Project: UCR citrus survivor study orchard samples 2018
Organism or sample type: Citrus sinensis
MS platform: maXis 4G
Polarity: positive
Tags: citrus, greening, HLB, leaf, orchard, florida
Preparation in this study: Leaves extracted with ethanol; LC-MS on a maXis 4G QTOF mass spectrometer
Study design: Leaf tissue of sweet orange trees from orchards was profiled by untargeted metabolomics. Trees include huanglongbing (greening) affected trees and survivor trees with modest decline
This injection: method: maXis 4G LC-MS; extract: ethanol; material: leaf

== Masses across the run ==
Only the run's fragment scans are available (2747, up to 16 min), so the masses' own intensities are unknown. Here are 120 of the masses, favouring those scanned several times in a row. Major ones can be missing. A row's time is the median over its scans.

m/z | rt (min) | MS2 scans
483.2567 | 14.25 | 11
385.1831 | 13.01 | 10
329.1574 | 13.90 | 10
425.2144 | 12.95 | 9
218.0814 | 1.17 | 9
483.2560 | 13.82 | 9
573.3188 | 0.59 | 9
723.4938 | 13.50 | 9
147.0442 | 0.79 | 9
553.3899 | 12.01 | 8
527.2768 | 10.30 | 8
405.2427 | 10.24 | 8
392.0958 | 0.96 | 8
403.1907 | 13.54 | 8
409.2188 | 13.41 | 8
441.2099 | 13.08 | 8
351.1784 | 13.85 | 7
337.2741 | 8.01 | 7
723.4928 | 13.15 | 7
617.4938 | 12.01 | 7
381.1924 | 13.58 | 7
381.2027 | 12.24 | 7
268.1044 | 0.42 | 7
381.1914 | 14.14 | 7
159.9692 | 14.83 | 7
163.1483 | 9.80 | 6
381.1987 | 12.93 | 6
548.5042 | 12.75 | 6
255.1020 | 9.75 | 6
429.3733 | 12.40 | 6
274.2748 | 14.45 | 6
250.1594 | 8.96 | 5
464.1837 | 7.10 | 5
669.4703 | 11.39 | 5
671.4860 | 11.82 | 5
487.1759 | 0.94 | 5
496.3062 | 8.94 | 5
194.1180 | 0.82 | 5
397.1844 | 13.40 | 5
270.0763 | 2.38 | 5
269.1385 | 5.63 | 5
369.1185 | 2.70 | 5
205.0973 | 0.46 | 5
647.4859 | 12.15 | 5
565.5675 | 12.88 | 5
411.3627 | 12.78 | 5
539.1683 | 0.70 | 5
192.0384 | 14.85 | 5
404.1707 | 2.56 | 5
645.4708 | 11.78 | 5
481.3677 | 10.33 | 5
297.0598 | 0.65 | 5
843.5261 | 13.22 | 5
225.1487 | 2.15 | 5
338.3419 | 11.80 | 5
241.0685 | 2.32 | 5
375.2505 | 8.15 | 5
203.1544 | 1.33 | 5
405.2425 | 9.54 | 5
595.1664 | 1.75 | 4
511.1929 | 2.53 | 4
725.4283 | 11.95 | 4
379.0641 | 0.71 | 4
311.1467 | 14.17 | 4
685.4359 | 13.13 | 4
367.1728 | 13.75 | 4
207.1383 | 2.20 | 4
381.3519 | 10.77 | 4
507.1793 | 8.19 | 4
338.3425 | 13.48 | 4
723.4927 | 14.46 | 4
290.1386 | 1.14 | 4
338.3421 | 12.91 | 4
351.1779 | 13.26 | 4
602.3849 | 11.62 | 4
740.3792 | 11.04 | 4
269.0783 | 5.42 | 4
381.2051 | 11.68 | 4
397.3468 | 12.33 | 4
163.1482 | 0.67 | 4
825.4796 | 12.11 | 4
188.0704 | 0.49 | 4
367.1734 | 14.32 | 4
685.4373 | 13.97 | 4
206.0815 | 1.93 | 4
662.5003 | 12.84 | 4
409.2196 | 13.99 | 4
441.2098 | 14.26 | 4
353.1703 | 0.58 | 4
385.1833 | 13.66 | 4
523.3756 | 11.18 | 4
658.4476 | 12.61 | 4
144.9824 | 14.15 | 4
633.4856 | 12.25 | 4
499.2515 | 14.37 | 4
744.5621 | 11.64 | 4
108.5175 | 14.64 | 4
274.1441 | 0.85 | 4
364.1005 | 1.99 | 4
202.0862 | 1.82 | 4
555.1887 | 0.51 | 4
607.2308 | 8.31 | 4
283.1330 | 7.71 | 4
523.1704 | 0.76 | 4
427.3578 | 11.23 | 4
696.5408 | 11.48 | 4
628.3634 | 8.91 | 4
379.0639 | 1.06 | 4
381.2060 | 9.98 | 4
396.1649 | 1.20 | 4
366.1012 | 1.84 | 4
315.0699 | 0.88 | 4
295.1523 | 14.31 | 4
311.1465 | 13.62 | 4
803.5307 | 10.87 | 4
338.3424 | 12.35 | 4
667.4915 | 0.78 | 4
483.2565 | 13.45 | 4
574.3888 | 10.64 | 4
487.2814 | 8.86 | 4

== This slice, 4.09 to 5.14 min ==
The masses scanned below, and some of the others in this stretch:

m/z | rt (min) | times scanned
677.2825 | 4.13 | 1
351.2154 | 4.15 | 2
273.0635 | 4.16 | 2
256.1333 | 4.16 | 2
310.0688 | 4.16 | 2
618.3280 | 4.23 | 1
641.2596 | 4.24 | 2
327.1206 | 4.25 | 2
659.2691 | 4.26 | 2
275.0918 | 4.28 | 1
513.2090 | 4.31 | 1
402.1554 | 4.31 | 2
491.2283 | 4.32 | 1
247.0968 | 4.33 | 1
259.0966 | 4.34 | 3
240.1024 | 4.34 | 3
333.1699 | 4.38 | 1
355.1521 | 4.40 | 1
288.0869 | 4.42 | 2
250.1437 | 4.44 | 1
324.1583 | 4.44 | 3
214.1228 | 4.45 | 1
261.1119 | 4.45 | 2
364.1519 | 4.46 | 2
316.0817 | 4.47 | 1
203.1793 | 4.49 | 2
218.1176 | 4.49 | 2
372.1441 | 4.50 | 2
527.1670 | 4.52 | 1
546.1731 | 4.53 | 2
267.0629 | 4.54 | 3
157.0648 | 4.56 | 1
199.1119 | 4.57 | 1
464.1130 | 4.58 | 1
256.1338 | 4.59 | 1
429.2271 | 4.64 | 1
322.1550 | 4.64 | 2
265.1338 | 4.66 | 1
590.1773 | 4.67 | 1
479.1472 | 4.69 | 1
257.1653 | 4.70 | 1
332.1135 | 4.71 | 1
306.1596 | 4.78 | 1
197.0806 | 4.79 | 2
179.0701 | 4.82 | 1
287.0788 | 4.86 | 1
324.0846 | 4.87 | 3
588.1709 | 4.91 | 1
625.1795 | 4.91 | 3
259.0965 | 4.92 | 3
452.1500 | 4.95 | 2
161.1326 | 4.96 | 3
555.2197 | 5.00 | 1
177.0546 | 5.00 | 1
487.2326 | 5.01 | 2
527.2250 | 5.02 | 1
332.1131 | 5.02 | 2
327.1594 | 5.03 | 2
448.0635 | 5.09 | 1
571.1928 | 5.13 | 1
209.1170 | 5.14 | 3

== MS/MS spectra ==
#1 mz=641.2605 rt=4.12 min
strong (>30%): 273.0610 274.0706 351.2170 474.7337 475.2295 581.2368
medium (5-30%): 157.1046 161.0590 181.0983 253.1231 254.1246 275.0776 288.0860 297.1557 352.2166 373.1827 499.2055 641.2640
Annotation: Neutral losses: C2H4O2 to 581.2368. No formula scored well. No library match.

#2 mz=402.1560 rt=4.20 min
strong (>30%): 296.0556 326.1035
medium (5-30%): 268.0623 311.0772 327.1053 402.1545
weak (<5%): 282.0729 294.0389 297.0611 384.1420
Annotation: C21H24NO7+; most likely C21H23NO7 as [M+H]+. No structure assigned. Estimated probability 0.98.
Peak assignments: 384.1420: C21H22NO6+ (loss of H2O); 326.1035: C18H16NO5+ (loss of C3H8O2)

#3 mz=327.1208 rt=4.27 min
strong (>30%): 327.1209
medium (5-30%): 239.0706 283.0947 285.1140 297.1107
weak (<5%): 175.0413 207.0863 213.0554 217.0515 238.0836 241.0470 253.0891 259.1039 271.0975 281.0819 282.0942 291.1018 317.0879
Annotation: Tentative composition C17H20NaO5+.

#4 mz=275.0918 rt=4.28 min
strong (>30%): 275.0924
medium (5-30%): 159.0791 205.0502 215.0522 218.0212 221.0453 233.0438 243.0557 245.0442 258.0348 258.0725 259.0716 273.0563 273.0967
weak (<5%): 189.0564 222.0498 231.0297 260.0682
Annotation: C15H15O5+; most likely C15H14O5 as [M+H]+. No structure assigned.

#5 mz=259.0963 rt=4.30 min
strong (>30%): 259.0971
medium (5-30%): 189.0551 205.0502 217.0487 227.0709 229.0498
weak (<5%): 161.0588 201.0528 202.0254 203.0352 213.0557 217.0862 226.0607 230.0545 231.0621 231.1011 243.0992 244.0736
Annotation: The ion is C15H15O4+. Estimated probability 1.00.
Peak assignments: 259.0971: C15H15O4+ precursor; 244.0736: C14H12O4+•; 231.1011: C14H15O3+ (loss of CO); 229.0498: C13H9O4+ (loss of C2H6); 227.0709: C14H11O3+ (loss of CH4O); 217.0862: C13H13O3+ (loss of C2H2O); 217.0487: C12H9O4+ (loss of C3H6); 205.0502: C11H9O4+ (loss of C4H6); 202.0254: C11H6O4+•; 189.0551: C11H9O3+ (loss of C4H6O); 161.0588: C10H9O2+ (loss of C5H6O2)

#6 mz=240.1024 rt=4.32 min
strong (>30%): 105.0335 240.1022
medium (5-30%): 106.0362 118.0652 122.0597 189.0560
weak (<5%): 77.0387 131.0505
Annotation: C15H14NO2+; most likely C15H13NO2 as [M+H]+. No structure assigned. Estimated probability 0.90.
Peak assignments: 240.1022: C15H14NO2+ precursor; 122.0597: C7H8NO+; 118.0652: C8H8N+; 105.0335: C7H5O+

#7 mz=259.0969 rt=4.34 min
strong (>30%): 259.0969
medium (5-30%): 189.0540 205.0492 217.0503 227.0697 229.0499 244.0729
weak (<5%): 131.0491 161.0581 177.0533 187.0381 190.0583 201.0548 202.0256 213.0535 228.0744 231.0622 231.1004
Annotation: The ion is C15H15O4+. Estimated probability 1.00. Class: Coumarins and derivatives.
Peak assignments: 259.0969: C15H15O4+ precursor; 244.0729: C14H12O4+•; 231.1004: C14H15O3+ (loss of CO); 229.0499: C13H9O4+ (loss of C2H6); 227.0697: C14H11O3+ (loss of CH4O); 217.0503: C12H9O4+ (loss of C3H6); 213.0535: C13H9O3+ (loss of C2H6O); 205.0492: C11H9O4+ (loss of C4H6); 201.0548: C12H9O3+ (loss of C3H6O); 189.0540: C11H9O3+ (loss of C4H6O); 187.0381: C11H7O3+ (loss of C4H8O); 131.0491: C9H7O+

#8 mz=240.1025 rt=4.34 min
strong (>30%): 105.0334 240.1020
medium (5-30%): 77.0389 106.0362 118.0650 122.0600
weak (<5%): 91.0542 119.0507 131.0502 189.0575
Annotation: C15H14NO2+; most likely C15H13NO2 as [M+H]+. No structure assigned. Estimated probability 0.90.
Peak assignments: 240.1020: C15H14NO2+ precursor; 122.0600: C7H8NO+; 118.0650: C8H8N+; 105.0334: C7H5O+; 77.0389: C6H5+

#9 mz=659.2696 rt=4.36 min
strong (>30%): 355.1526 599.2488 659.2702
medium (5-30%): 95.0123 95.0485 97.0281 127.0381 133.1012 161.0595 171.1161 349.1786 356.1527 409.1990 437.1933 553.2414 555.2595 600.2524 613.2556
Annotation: Tentative composition C32H44NaO13+. A better scan would help confirm this. Estimated probability 0.78.
Peak assignments: 659.2702: C32H44NaO13+ precursor; 555.2595: C31H39O9+; 171.1161: C13H15+; 161.0595: C10H9O2+; 133.1012: C10H13+; 127.0381: C6H7O3+; 97.0281: C5H5O2+; 95.0485: C6H7O+; 95.0123: C5H3O2+

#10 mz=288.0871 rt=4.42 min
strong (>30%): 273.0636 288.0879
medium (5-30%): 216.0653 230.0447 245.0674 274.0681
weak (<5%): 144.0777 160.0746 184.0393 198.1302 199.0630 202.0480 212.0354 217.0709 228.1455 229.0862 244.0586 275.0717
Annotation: C15H14NO5+; most likely C15H13NO5 as [M+H]+. No structure assigned. Estimated probability 0.98.
Peak assignments: 288.0879: C15H14NO5+ precursor; 273.0636: C14H11NO5+•; 230.0447: C12H8NO4+ (loss of C3H6O); 216.0653: C12H10NO3+ (loss of C3H4O2)

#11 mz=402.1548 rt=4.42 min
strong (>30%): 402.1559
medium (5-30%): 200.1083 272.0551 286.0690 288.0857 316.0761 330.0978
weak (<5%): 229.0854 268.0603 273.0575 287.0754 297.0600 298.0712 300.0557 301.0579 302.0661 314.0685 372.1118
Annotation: Tentative composition C21H24NO7+. Estimated probability 0.84.
Possible structures for C21H23NO7 [M+H]+ (probability): Margrapine A, COc1cc(O)c2c(=O)c3ccc(O)c(OC)c3n(C)c2c1C(O)C1OC1(C)C, p=15%; C=C(C)C(O)C(O)c1c(OC)cc(O)c2c(=O)c3ccc(O)c(OC)c3n(C)c12 (in silico), p=3%; none of these, p=82%
Peak assignments: 402.1559: C21H24NO7+ precursor; 330.0978: C17H16NO6+ (loss of C4H8O); 302.0661: C15H12NO6+; 301.0579: C15H11NO6+•; 298.0712: C16H12NO5+; 288.0857: C15H14NO5+; 272.0551: C14H10NO5+; 268.0603: C15H10NO4+; 229.0854: C14H13O3+

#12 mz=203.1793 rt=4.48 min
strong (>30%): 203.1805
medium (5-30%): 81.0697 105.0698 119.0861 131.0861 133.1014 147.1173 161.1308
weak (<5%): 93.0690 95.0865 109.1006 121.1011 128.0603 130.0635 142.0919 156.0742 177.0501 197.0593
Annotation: The ion is C15H23+. Estimated probability 1.00.
Peak assignments: 203.1805: C15H23+ precursor; 147.1173: C11H15+ (loss of C4H8); 133.1014: C10H13+ (loss of C5H10); 131.0861: C10H11+ (loss of C5H12); 121.1011: C9H13+ (loss of C6H10); 119.0861: C9H11+ (loss of C6H12); 109.1006: C8H13+ (loss of C7H10); 105.0698: C8H9+ (loss of C7H14); 93.0690: C7H9+; 81.0697: C6H9+

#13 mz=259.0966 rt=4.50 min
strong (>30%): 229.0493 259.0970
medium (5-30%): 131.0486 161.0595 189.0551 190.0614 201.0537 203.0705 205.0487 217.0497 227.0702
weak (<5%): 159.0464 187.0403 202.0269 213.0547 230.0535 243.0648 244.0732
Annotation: The ion is C15H15O4+. Estimated probability 1.00.
Peak assignments: 259.0970: C15H15O4+ precursor; 244.0732: C14H12O4+•; 243.0648: C14H11O4+ (loss of CH4); 229.0493: C13H9O4+ (loss of C2H6); 227.0702: C14H11O3+ (loss of CH4O); 217.0497: C12H9O4+ (loss of C3H6); 213.0547: C13H9O3+ (loss of C2H6O); 205.0487: C11H9O4+ (loss of C4H6); 203.0705: C12H11O3+ (loss of C3H4O); 202.0269: C11H6O4+•; 201.0537: C12H9O3+ (loss of C3H6O); 190.0614: C11H10O3+•; 189.0551: C11H9O3+ (loss of C4H6O); 161.0595: C10H9O2+ (loss of C5H6O2); 131.0486: C9H7O+

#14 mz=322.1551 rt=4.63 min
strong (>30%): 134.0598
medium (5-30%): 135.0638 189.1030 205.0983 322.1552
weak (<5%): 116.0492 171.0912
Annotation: C19H20N3O2+; most likely C19H19N3O2 as [M+H]+. No structure assigned. Estimated probability 0.96.
Possible structures for C19H19N3O2 [M+H]+ (probability): CNc1ccccc1C(=O)N1CCOC(c2cccc(C#N)c2)C1 (in silico), p=13%; none of these, p=87%
Peak assignments: 322.1552: C19H20N3O2+ precursor; 189.1030: C11H13N2O+; 171.0912: C11H11N2+; 134.0598: C8H8NO+

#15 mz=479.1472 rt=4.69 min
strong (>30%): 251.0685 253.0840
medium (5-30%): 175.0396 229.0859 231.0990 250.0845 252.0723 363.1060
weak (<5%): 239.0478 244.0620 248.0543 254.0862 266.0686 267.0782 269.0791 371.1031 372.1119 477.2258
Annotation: The ion is C28H24NaO6+. Estimated probability 0.96.
Peak assignments: 371.1031: C25H16NaO2+; 253.0840: C14H14NaO3+; 251.0685: C14H12NaO3+; 231.0990: C12H16NaO3+; 229.0859: C14H13O3+; 175.0396: C10H7O3+

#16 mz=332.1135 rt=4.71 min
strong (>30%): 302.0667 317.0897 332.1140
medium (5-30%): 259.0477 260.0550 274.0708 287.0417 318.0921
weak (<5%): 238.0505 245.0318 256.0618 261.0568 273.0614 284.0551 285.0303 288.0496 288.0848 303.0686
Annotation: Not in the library, but it fragments like buxifoliadine-H (COc1c(O)ccc2c(=O)c3c(O)cc(O)c(OC)c3n(C)c12) offset by +14.0157 = +CH2. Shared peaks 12, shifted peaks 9. Ion C17H18NO6+, neutral C17H17NO6. The link is tentative.
Peak assignments: 332.1140: C17H18NO6+ precursor; 317.0897: C16H15NO6+•; 302.0667: C15H12NO6+ (loss of C2H6); 288.0496: C14H10NO6+ (loss of C3H8); 284.0551: C15H10NO5+; 274.0708: C14H12NO5+ (loss of C3H6O); 260.0550: C13H10NO5+ (loss of C4H8O); 259.0477: C13H9NO5+•

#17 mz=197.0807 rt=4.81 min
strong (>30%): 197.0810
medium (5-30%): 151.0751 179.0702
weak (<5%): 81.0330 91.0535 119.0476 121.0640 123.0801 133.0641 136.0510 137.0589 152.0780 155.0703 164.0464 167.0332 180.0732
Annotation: Level 2: Xanthoxylin | C10H12O4 | [M+H]+ | COc1cc(O)c(C(C)=O)c(OC)c1.
Peak assignments: 197.0810: C10H13O4+ precursor; 179.0702: C10H11O3+ (loss of H2O); 155.0703: C8H11O3+ (loss of C2H2O); 151.0751: C9H11O2+ (loss of CH2O2); 137.0589: C8H9O2+ (loss of C2H4O2); 133.0641: C9H9O+ (loss of CH2O2 + H2O); 123.0801: C8H11O+ (loss of C2H2O3); 121.0640: C8H9O+ (loss of C2H4O3); 91.0535: C7H7+; 81.0330: C5H5O+

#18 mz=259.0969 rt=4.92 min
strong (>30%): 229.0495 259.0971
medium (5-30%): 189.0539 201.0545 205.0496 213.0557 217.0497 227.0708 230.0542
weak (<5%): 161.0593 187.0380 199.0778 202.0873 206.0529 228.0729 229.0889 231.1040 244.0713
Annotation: The ion is C15H15O4+. Estimated probability 1.00.
Peak assignments: 259.0971: C15H15O4+ precursor; 229.0495: C13H9O4+ (loss of C2H6); 227.0708: C14H11O3+ (loss of CH4O); 217.0497: C12H9O4+ (loss of C3H6); 205.0496: C11H9O4+ (loss of C4H6); 201.0545: C12H9O3+ (loss of C3H6O); 189.0539: C11H9O3+ (loss of C4H6O); 187.0380: C11H7O3+ (loss of C4H8O); 161.0593: C10H9O2+ (loss of C5H6O2)

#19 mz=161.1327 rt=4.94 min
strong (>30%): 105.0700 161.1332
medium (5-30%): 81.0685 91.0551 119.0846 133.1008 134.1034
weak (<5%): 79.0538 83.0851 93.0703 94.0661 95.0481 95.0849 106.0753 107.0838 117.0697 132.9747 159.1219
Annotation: The ion is C12H17+. Estimated probability 0.99.
Peak assignments: 161.1332: C12H17+ precursor; 133.1008: C10H13+ (loss of C2H4); 119.0846: C9H11+ (loss of C3H6); 117.0697: C9H9+ (loss of C3H8); 105.0700: C8H9+ (loss of C4H8); 95.0849: C7H11+ (loss of C5H6); 93.0703: C7H9+ (loss of C5H8); 91.0551: C7H7+ (loss of C5H10)

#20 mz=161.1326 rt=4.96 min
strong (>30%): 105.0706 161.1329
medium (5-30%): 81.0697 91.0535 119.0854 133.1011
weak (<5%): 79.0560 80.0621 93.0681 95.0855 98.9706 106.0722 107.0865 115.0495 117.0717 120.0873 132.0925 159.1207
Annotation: The ion is C12H17+. Estimated probability 0.99.
Peak assignments: 161.1329: C12H17+ precursor; 133.1011: C10H13+ (loss of C2H4); 119.0854: C9H11+ (loss of C3H6); 105.0706: C8H9+ (loss of C4H8); 95.0855: C7H11+ (loss of C5H6); 91.0535: C7H7+ (loss of C5H10); 81.0697: C6H9+ (loss of C6H8)

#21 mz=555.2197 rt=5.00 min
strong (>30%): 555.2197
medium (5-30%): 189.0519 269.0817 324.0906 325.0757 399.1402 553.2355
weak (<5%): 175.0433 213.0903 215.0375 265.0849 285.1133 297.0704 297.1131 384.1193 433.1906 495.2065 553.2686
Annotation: Tentative composition C28H36NaO10+. A better scan would help confirm this.

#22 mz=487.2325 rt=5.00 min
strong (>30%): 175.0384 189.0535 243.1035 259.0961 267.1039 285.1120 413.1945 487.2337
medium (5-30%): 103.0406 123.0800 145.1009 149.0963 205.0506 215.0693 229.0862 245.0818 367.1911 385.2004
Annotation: Tentative composition C27H35O8+. Estimated probability 0.84.
Peak assignments: 487.2337: C27H35O8+ precursor; 413.1945: C24H29O6+ (loss of C3H6O2); 385.2004: C23H29O5+; 367.1911: C23H27O4+; 285.1120: C17H17O4+; 259.0961: C15H15O4+; 245.0818: C14H13O4+; 229.0862: C14H13O3+; 215.0693: C13H11O3+; 189.0535: C11H9O3+; 175.0384: C10H7O3+; 149.0963: C10H13O+; 145.1009: C11H13+; 123.0800: C8H11O+

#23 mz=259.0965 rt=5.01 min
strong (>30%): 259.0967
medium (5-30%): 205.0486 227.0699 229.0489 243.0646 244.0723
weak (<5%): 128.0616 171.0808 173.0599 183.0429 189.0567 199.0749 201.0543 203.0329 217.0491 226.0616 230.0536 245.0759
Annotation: The ion is C15H15O4+. Estimated probability 1.00.
Peak assignments: 259.0967: C15H15O4+ precursor; 244.0723: C14H12O4+•; 243.0646: C14H11O4+ (loss of CH4); 229.0489: C13H9O4+ (loss of C2H6); 227.0699: C14H11O3+ (loss of CH4O); 217.0491: C12H9O4+ (loss of C3H6); 205.0486: C11H9O4+ (loss of C4H6); 203.0329: C11H7O4+ (loss of C4H8); 201.0543: C12H9O3+ (loss of C3H6O); 199.0749: C13H11O2+ (loss of C2H4O2); 173.0599: C11H9O2+ (loss of C4H6O2); 171.0808: C12H11O+ (loss of C3H4O3)

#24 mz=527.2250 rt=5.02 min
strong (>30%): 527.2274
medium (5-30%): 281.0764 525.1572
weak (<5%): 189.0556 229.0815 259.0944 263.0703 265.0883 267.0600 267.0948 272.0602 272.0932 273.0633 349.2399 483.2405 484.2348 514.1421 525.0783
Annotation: Tentative composition C27H36NaO9+. A better scan would help confirm this.

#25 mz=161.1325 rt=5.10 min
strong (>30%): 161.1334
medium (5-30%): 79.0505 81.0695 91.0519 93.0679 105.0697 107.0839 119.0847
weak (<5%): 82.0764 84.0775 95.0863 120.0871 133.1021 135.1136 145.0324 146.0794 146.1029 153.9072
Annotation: The ion is C12H17+. A better scan would help confirm this. Estimated probability 0.98.
Peak assignments: 161.1334: C12H17+ precursor; 119.0847: C9H11+ (loss of C3H6); 105.0697: C8H9+ (loss of C4H8); 95.0863: C7H11+ (loss of C5H6); 81.0695: C6H9+ (loss of C6H8)

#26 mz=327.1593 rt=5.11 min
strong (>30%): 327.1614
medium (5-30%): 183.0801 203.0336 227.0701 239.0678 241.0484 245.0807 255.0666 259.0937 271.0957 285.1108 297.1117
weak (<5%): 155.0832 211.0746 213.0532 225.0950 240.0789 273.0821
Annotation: Neutral losses: C3H6 to 285.1108, C4H8 to 271.0957. No formula scored well. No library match.

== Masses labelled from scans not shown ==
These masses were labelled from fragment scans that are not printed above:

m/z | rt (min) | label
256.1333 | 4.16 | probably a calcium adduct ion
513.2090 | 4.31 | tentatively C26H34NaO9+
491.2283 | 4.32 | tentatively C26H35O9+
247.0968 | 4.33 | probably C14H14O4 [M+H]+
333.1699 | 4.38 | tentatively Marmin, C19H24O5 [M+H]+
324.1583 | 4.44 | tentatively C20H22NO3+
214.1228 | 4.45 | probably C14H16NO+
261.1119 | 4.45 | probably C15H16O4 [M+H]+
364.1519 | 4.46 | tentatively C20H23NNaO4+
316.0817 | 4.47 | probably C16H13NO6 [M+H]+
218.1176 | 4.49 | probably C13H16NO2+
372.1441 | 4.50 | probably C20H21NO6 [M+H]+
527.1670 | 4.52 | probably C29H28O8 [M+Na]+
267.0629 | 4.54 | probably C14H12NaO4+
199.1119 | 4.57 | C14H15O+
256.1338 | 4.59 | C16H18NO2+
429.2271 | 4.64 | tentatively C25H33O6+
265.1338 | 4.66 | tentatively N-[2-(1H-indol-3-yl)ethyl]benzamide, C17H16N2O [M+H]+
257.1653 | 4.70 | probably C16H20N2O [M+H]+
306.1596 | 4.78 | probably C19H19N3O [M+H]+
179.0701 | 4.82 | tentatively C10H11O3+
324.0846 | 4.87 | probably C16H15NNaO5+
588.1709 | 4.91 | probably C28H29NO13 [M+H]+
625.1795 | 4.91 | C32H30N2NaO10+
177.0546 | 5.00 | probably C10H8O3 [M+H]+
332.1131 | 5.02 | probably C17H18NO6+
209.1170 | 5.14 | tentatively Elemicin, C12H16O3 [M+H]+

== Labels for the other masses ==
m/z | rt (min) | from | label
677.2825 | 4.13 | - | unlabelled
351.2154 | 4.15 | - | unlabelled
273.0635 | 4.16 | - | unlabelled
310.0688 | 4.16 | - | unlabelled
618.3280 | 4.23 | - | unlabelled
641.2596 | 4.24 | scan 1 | unlabelled
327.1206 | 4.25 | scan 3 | tentatively C17H20NaO5+
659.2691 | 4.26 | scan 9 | tentatively C32H44NaO13+
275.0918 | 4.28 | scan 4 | probably C15H14O5 [M+H]+
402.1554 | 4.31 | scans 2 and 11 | probably C21H23NO7 [M+H]+
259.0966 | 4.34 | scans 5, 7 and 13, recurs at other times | C15H15O4+ (perhaps background, or a peak's tail)
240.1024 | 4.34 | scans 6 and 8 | probably C15H13NO2 [M+H]+
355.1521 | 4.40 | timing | probably [M+Na]+ of the molecule that gives 333.1699 (tentatively Marmin)
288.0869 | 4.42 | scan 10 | probably C15H13NO5 [M+H]+
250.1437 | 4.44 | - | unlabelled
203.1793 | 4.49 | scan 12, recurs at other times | C15H23+ (perhaps background, or a peak's tail)
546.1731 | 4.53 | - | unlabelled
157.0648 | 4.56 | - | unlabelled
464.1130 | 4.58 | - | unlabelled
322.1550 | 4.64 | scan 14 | probably C19H19N3O2 [M+H]+
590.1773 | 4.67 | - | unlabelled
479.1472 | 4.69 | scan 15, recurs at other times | C28H24NaO6+ (perhaps background, or a peak's tail)
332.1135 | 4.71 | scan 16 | C17H18NO6+
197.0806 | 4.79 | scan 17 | putatively Xanthoxylin, C10H12O4 [M+H]+
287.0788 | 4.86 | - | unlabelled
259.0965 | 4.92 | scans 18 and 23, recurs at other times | C15H15O4+ (perhaps background, or a peak's tail)
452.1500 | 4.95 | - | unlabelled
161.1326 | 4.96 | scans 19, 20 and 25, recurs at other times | C12H17+ (perhaps background, or a peak's tail)
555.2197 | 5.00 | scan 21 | tentatively C28H36NaO10+
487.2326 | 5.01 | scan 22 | tentatively C27H35O8+
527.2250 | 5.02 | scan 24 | tentatively C27H36NaO9+
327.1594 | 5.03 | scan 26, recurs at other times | unlabelled (perhaps background, or a peak's tail)
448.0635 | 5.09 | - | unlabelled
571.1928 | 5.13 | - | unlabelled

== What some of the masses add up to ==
- At 4.38 min, 2 masses probably come from one molecule, tentatively Marmin (C19H24O5): 333.1699 [M+H]+ and 355.1521 [M+Na]+.